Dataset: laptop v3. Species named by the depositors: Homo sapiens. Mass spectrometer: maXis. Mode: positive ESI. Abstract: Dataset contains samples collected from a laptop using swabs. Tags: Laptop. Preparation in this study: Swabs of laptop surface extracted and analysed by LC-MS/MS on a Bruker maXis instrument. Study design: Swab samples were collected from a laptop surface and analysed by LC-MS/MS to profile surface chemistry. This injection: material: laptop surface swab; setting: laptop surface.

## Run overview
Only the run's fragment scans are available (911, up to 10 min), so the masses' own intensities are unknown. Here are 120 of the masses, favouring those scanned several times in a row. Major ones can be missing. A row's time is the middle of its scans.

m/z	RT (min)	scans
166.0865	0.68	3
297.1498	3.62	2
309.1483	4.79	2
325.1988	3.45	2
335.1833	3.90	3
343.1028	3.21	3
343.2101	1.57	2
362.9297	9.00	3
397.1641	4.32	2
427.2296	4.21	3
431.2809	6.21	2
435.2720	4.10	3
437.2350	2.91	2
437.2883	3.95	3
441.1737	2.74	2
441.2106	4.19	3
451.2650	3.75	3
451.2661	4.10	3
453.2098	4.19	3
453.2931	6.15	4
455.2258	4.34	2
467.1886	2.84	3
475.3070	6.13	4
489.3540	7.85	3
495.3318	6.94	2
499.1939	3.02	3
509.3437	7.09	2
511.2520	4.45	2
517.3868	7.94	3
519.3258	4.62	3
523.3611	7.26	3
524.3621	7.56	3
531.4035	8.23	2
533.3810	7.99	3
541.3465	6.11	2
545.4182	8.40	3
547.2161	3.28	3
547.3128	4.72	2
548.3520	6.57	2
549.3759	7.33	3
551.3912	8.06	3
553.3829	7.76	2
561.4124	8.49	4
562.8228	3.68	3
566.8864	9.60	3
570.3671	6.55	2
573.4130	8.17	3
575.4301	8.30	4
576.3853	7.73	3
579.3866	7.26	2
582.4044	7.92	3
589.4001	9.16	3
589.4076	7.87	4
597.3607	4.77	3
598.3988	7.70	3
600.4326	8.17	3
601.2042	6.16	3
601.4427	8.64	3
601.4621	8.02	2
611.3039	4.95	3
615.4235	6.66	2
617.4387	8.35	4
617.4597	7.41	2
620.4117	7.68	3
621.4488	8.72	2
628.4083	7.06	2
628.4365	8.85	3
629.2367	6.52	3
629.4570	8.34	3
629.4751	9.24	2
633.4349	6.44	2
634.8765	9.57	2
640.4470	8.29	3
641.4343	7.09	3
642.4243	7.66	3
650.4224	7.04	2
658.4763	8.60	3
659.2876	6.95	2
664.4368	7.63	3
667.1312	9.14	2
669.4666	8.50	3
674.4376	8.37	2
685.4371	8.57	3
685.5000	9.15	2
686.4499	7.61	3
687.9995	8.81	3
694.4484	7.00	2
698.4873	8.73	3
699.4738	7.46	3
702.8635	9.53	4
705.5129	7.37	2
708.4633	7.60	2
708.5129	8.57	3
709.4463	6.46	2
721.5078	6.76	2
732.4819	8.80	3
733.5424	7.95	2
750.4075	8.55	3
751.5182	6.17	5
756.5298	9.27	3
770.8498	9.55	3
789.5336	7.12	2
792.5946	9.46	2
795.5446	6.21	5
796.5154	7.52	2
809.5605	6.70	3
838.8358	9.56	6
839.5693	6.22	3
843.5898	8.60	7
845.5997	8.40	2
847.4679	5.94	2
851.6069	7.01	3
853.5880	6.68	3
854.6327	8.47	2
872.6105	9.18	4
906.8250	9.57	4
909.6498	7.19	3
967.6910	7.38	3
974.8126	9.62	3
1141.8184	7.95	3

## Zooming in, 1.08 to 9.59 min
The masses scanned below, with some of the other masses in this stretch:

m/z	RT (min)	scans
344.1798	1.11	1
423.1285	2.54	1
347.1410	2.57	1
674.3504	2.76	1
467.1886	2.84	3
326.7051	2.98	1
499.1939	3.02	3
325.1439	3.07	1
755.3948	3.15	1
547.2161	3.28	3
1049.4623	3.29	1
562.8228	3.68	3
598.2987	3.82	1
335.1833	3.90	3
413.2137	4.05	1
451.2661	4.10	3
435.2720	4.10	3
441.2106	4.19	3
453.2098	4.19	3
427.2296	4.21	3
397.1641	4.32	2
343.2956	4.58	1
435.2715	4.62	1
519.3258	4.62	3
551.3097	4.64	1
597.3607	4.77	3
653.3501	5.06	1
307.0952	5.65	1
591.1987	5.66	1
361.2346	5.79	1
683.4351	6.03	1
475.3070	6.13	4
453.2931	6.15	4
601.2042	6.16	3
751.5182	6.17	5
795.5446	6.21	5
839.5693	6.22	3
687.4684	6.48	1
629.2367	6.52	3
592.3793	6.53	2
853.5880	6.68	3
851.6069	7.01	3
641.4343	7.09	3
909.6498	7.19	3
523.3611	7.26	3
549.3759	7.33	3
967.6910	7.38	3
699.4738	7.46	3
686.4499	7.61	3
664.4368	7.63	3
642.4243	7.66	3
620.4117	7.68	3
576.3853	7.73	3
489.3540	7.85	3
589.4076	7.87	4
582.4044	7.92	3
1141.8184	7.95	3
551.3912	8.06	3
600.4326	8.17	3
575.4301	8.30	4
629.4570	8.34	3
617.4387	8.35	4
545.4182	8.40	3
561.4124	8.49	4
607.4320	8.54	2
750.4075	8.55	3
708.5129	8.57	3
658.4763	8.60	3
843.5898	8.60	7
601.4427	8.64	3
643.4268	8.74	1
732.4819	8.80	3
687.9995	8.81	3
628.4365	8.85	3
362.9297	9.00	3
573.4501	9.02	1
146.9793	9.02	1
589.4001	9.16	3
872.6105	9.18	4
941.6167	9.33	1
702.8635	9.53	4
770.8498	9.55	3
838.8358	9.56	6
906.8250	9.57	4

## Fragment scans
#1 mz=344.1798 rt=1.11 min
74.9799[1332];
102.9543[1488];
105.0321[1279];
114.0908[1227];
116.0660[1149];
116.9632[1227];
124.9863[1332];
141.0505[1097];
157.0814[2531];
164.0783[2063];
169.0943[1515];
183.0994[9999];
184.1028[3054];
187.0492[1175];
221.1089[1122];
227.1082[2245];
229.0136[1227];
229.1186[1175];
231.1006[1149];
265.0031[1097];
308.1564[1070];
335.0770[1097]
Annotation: Tentative composition C15H26N3O6+. This spectrum alone may not be enough to confirm it.

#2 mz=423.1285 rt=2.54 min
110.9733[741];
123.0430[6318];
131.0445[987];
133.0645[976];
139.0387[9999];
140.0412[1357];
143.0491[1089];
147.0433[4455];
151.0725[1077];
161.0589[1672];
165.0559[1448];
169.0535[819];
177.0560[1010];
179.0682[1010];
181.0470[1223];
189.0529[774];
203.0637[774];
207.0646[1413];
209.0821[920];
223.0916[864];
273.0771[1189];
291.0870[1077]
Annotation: Formula C20H22O10, ion [M+H]+. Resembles 2-[[(2R,3S)-2-(3,4-dihydroxyphenyl)-3,5-dihydroxy-3,4-dihydro-2H-chromen-7-yl]oxy]oxane-3,4,5-triol (Oc1ccc(C2Oc3cc(OC4OCC(O)C(O)C4O)cc(O)c3CC2O)cc1O) but not peak for peak; possibly an isomer. Alternative with the same formula: OCC1OC(Oc2cc(O)c3c(c2)OC(c2ccc(O)c(O)c2)C(O)C3)C(O)C1O.
Peak formulas, by exact mass:
- 123.0430 C7H7O2+
- 133.0645 C9H9O+
- 139.0387 C7H7O3+
- 143.0491 C10H7O+
- 147.0433 C9H7O2+
- 161.0589 C10H9O2+
- 207.0646 C11H11O4+
- 273.0771 C15H13O5+ loss of C5H10O5
- 291.0870 C15H15O6+ loss of C5H8O4

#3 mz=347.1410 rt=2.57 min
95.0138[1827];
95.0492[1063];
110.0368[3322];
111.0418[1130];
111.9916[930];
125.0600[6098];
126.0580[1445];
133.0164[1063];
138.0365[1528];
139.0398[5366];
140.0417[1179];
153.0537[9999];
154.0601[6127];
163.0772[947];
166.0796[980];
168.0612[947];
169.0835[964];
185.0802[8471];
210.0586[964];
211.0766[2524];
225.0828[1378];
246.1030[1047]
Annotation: Low-mass fragments fit 139.0398 C7H7O3+, 125.0600 C7H9O2+. No confident formula. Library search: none.

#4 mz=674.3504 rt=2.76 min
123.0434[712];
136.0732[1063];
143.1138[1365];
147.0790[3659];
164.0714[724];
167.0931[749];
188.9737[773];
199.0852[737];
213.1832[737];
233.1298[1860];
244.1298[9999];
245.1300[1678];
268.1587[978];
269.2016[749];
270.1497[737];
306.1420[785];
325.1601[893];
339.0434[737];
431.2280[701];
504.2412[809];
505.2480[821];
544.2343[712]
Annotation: Tentative composition C32H48N7O9+.
Peak formulas, by exact mass:
- 123.0434 C7H7O2+
- 147.0790 C8H9N3+•
- 164.0714 C9H10NO2+
- 167.0931 C7H11N4O+
- 233.1298 C13H17N2O2+
- 269.2016 C18H25N2+
- 270.1497 C17H20NO2+
- 504.2412 C19H34N7O9+ loss of C13H14
Ranked candidates for C32H47N7O9 [M+H]+:
- CC(N)C(=O)NC(C(=O)N1CCCC1C(=O)NC(Cc1ccc(O)cc1)C(=O)N1CCCC1C(=O)NC(CCC(N)=O)C(=O)O)C(C)C: 0.20
- something else: 0.80

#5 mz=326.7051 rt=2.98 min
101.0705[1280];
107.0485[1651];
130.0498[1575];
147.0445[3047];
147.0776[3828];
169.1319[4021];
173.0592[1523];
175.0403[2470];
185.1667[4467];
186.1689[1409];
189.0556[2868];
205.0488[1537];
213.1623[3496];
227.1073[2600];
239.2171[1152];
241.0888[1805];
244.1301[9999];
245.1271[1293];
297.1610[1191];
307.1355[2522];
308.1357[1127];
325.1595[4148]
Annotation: Low-mass fragments fit 101.0705 C4H9N2O+. No confident formula. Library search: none.

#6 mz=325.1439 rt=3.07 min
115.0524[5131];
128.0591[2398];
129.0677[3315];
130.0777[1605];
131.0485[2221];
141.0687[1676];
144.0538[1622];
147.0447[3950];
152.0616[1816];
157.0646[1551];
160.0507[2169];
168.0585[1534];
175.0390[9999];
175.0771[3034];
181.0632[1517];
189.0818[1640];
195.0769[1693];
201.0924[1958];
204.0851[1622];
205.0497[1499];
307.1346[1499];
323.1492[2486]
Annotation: Tentative composition C20H21O4+. A better scan would help confirm this.

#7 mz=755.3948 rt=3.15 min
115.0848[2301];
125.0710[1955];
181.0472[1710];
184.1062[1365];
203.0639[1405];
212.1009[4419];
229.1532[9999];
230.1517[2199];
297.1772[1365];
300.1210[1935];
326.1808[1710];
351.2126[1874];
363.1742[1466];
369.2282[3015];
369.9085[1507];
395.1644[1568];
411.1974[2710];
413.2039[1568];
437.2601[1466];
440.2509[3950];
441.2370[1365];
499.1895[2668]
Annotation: No confident formula. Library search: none.

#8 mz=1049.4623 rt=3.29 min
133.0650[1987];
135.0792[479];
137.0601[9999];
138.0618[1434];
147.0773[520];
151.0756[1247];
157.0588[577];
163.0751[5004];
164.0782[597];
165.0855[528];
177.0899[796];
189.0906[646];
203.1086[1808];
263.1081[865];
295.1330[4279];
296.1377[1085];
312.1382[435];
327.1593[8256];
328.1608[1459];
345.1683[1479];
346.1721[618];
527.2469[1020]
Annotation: Tentative composition C52H73O22+.
Peak formulas, by exact mass:
- 133.0650 C9H9O+
- 137.0601 C8H9O2+
- 151.0756 C9H11O2+
- 163.0751 C10H11O2+
- 177.0899 C11H13O2+
- 189.0906 C12H13O2+
- 263.1081 C18H15O2+
- 295.1330 C19H19O3+
- 327.1593 C20H23O4+
- 345.1683 C20H25O5+

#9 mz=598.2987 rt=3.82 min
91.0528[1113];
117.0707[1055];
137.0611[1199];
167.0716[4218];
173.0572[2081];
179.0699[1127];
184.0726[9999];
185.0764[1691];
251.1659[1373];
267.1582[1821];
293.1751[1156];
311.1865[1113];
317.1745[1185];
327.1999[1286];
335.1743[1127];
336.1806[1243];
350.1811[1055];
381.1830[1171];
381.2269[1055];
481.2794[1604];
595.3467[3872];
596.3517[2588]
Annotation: Low-mass fragments fit 117.0707 C9H9+. No confident formula. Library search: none.

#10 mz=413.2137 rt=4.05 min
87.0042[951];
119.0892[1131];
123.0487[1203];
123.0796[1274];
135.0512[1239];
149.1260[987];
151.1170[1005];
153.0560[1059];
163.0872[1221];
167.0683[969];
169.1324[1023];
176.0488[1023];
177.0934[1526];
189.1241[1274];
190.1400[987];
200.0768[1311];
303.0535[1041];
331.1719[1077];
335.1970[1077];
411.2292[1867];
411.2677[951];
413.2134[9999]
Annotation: Tentative composition C20H32F2NaO5+. This ion alone may not settle the call.

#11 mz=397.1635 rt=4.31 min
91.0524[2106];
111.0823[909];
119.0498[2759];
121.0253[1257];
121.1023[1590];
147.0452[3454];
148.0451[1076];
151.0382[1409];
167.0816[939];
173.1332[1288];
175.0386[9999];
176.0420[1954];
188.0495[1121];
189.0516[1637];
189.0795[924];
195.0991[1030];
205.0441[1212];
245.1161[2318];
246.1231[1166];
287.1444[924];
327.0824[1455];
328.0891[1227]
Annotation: Tentative composition C23H25O6+. A better scan would help confirm this.

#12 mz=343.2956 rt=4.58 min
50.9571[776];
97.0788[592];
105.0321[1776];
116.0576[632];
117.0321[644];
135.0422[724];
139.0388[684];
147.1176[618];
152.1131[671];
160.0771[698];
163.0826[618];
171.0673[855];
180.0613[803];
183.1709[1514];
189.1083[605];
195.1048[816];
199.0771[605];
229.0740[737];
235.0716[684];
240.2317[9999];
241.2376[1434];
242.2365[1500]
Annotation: Tentative composition C19H39N2O3+.
Peak formulas, by exact mass:
- 139.0388 C7H7O3+
- 147.1176 C11H15+
- 240.2317 C15H30NO+ loss of C4H9NO2

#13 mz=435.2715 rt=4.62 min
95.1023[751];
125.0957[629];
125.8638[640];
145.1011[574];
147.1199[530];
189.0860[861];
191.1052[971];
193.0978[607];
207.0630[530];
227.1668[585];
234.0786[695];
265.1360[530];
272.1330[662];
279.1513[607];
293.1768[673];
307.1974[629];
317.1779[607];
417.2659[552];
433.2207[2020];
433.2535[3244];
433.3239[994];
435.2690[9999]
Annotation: Low-mass fragments fit 145.1011 C11H13+. No confident formula. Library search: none.

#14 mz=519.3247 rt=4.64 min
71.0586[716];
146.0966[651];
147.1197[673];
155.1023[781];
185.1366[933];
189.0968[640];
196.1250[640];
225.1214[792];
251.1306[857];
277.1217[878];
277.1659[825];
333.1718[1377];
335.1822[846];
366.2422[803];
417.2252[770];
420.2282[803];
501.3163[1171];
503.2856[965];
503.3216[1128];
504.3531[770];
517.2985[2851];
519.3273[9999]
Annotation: Neutral losses: H2O to 501.3163. Low-mass fragments fit 146.0966 C10H12N+. No confident formula. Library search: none.

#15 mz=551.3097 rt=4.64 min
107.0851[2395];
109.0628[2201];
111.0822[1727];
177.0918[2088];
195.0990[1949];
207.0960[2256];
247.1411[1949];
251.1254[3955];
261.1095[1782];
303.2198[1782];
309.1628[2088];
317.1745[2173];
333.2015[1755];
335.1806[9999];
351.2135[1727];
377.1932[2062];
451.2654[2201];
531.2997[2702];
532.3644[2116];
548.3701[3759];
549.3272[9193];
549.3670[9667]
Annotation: Low-mass fragments fit 107.0851 C8H11+. No confident formula. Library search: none.

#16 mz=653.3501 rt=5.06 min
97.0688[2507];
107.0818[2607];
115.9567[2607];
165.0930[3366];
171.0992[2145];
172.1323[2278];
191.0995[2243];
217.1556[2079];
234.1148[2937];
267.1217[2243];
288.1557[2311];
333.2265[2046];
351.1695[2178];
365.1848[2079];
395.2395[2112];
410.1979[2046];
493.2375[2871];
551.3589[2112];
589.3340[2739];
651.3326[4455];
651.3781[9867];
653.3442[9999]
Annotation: Neutral losses: CH2O2 + H2O to 589.3340. No confident formula. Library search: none.

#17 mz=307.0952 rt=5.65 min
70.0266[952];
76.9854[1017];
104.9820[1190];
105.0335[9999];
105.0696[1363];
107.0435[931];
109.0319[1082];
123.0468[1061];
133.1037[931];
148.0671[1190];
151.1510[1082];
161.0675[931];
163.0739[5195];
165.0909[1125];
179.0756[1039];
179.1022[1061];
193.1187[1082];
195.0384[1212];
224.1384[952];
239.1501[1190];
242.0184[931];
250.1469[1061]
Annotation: Tentative composition C17H16NaO4+. A better scan would help confirm this.

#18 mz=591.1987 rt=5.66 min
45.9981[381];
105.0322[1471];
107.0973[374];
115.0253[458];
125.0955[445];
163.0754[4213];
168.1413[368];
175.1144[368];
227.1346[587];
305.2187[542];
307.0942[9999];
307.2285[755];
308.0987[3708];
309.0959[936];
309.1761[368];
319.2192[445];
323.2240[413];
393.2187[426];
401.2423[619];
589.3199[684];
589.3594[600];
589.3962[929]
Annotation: Tentative composition C34H32NaO8+.
Peak formulas, by exact mass:
- 125.0955 C8H13O+
- 163.0754 C10H11O2+
- 307.0942 C17H16NaO4+

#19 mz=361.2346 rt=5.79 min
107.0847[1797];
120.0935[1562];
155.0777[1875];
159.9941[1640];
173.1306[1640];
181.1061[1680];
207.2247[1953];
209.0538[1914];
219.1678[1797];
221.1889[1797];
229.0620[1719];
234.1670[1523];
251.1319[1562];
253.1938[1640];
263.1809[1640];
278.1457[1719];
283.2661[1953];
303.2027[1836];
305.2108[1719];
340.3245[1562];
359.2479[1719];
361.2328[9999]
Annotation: Tentative composition C20H34NaO4+. Some main peaks are unassigned, so the spectrum may be mixed.

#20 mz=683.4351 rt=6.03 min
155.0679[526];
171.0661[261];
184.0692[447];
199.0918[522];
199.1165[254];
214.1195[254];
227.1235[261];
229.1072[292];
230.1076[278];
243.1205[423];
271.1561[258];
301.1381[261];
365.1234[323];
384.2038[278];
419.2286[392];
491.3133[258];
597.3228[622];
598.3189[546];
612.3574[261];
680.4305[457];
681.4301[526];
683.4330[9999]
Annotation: Tentative composition C37H63O11+. A better scan would help confirm this.

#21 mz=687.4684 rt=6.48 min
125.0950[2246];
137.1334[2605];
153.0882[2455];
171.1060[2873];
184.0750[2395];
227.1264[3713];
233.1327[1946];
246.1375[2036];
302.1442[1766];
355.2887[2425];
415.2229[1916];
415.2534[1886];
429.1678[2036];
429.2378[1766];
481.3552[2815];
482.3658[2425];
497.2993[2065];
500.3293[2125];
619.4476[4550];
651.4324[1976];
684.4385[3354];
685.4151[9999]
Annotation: Low-mass fragments fit 137.1334 C10H17+. No confident formula. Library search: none.

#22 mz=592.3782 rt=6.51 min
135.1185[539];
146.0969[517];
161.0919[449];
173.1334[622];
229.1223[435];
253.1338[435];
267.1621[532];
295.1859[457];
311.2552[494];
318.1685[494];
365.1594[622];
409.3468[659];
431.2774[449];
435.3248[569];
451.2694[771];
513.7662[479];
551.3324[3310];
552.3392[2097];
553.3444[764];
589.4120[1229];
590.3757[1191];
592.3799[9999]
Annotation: Low-mass fragments fit 173.1334 C13H17+, 161.0919 C6H13N2O3+, 146.0969 C10H12N+. No confident formula. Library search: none.

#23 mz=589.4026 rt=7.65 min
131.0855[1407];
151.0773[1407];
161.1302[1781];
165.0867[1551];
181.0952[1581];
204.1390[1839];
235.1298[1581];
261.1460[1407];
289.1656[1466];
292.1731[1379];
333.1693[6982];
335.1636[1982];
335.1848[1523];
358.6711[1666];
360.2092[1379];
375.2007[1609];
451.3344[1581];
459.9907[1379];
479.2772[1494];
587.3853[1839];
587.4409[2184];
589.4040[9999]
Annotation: Low-mass fragments fit 131.0855 C10H11+. No confident formula. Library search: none.

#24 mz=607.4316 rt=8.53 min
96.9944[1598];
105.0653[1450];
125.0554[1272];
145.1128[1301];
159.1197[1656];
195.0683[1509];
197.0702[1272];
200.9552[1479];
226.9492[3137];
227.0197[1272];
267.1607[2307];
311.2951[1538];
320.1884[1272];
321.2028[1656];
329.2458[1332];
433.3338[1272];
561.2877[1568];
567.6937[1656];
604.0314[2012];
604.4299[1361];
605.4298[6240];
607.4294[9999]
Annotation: Low-mass fragments fit 105.0653 C3H9N2O2+. No confident formula. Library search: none.

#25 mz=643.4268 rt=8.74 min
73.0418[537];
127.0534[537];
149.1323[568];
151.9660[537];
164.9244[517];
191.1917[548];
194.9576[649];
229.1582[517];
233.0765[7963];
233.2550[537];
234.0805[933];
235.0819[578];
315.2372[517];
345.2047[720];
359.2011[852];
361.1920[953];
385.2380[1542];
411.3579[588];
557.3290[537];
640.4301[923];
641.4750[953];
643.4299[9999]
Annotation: Low-mass fragments fit 149.1323 C11H17+, 127.0534 C10H7+. No confident formula. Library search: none.

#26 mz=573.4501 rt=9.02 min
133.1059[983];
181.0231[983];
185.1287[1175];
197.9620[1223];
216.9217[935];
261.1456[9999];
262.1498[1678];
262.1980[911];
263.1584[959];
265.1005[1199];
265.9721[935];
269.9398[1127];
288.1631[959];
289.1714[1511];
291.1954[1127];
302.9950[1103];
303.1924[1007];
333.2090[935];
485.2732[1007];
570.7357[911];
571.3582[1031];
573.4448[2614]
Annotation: Tentative composition C36H61O5+. A better scan would help confirm this. Some main peaks are unassigned, so the spectrum may be mixed.

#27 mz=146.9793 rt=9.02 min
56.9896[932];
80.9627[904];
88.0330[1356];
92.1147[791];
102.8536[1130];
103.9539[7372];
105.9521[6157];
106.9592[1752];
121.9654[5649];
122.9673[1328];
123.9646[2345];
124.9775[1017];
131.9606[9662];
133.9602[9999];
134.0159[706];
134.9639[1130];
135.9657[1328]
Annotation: Reads as inorganic or metal-containing ion.

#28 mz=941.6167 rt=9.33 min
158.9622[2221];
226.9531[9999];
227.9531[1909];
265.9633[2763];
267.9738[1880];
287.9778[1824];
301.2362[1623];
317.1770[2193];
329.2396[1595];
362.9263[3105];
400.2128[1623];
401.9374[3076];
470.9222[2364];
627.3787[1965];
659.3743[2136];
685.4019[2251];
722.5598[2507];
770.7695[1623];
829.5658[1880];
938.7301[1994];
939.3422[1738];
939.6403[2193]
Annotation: No confident formula. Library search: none.

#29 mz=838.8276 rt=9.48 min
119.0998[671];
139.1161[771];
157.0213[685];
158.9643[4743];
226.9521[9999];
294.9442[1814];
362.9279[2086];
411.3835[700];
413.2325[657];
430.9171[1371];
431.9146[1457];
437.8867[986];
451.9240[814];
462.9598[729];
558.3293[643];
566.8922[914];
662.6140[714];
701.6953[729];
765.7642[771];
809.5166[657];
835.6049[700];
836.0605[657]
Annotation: Reads as salt cluster ion (C9H8O17F12P2Na7+). A better scan would help confirm this.

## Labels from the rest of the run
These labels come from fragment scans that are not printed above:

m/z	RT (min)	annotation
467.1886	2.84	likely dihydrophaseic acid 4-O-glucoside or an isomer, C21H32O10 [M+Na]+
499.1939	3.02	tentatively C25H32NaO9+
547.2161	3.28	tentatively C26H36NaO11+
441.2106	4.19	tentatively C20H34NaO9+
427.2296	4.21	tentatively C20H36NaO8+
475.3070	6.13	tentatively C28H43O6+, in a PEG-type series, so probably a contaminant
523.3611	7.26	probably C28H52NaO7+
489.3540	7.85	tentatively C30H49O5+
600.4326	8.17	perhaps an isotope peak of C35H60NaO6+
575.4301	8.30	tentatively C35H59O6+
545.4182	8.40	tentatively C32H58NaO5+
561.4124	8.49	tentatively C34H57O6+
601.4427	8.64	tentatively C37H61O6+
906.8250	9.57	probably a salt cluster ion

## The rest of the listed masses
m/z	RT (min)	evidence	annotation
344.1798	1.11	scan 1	tentatively C15H26N3O6+
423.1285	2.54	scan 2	tentatively 2-[[(2R,3S)-2-(3,4-dihydroxyphenyl)-3,5-dihydroxy-3,4-dihydro-2H-chromen-7-yl]oxy]oxane-3,4,5-triol or an isomer, C20H22O10 [M+H]+
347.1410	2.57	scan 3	unknown
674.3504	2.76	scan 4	tentatively C32H48N7O9+
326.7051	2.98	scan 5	unknown
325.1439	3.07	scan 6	tentatively C20H21O4+
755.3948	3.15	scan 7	unknown
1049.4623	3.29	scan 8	tentatively C52H73O22+
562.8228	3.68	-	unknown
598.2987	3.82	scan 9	unknown
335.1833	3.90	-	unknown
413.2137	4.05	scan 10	tentatively C20H32F2NaO5+
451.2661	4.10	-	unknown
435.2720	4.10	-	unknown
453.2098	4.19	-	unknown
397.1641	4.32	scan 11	tentatively C23H25O6+
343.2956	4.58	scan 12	tentatively C19H39N2O3+
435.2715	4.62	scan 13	unknown
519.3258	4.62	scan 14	unknown
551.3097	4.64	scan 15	unknown
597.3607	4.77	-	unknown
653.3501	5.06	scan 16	unknown
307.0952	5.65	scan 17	tentatively C17H16NaO4+
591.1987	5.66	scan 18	tentatively C34H32NaO8+
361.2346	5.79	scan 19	tentatively C20H34NaO4+ (the spectrum may be mixed)
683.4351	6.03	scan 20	tentatively C37H63O11+
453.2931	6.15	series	likely a PEG-type polymer or detergent, in a series 44.026 Da apart in neutral mass
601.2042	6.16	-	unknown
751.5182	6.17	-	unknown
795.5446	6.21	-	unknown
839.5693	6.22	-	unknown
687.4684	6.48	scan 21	unknown
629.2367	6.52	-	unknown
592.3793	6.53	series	likely a PEG-type polymer or detergent, in a series 44.026 Da apart in neutral mass
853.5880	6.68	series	likely a PEG-type polymer or detergent, in a series 44.026 Da apart in neutral mass
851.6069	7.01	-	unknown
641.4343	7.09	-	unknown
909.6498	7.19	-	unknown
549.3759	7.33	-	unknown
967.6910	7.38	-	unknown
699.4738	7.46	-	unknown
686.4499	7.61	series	likely a PEG-type polymer or detergent, in a series 44.026 Da apart in neutral mass
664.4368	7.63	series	likely a PEG-type polymer or detergent, in a series 44.026 Da apart in neutral mass
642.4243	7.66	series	likely a PEG-type polymer or detergent, in a series 44.026 Da apart in neutral mass
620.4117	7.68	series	likely a PEG-type polymer or detergent, in a series 44.026 Da apart in neutral mass
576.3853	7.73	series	likely a PEG-type polymer or detergent, in a series 44.026 Da apart in neutral mass
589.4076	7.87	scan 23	unknown
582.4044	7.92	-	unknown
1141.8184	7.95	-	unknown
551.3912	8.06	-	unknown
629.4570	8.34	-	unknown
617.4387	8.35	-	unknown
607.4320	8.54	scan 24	unknown
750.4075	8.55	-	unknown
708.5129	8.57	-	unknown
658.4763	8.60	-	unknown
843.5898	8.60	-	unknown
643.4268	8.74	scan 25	unknown
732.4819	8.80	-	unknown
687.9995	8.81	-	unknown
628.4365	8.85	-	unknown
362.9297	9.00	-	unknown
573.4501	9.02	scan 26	tentatively C36H61O5+ (the spectrum may be mixed)
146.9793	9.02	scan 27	probably an inorganic or metal-containing ion
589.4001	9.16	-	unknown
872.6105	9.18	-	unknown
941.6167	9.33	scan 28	unknown
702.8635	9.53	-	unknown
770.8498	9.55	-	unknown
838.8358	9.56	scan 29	probably a salt cluster ion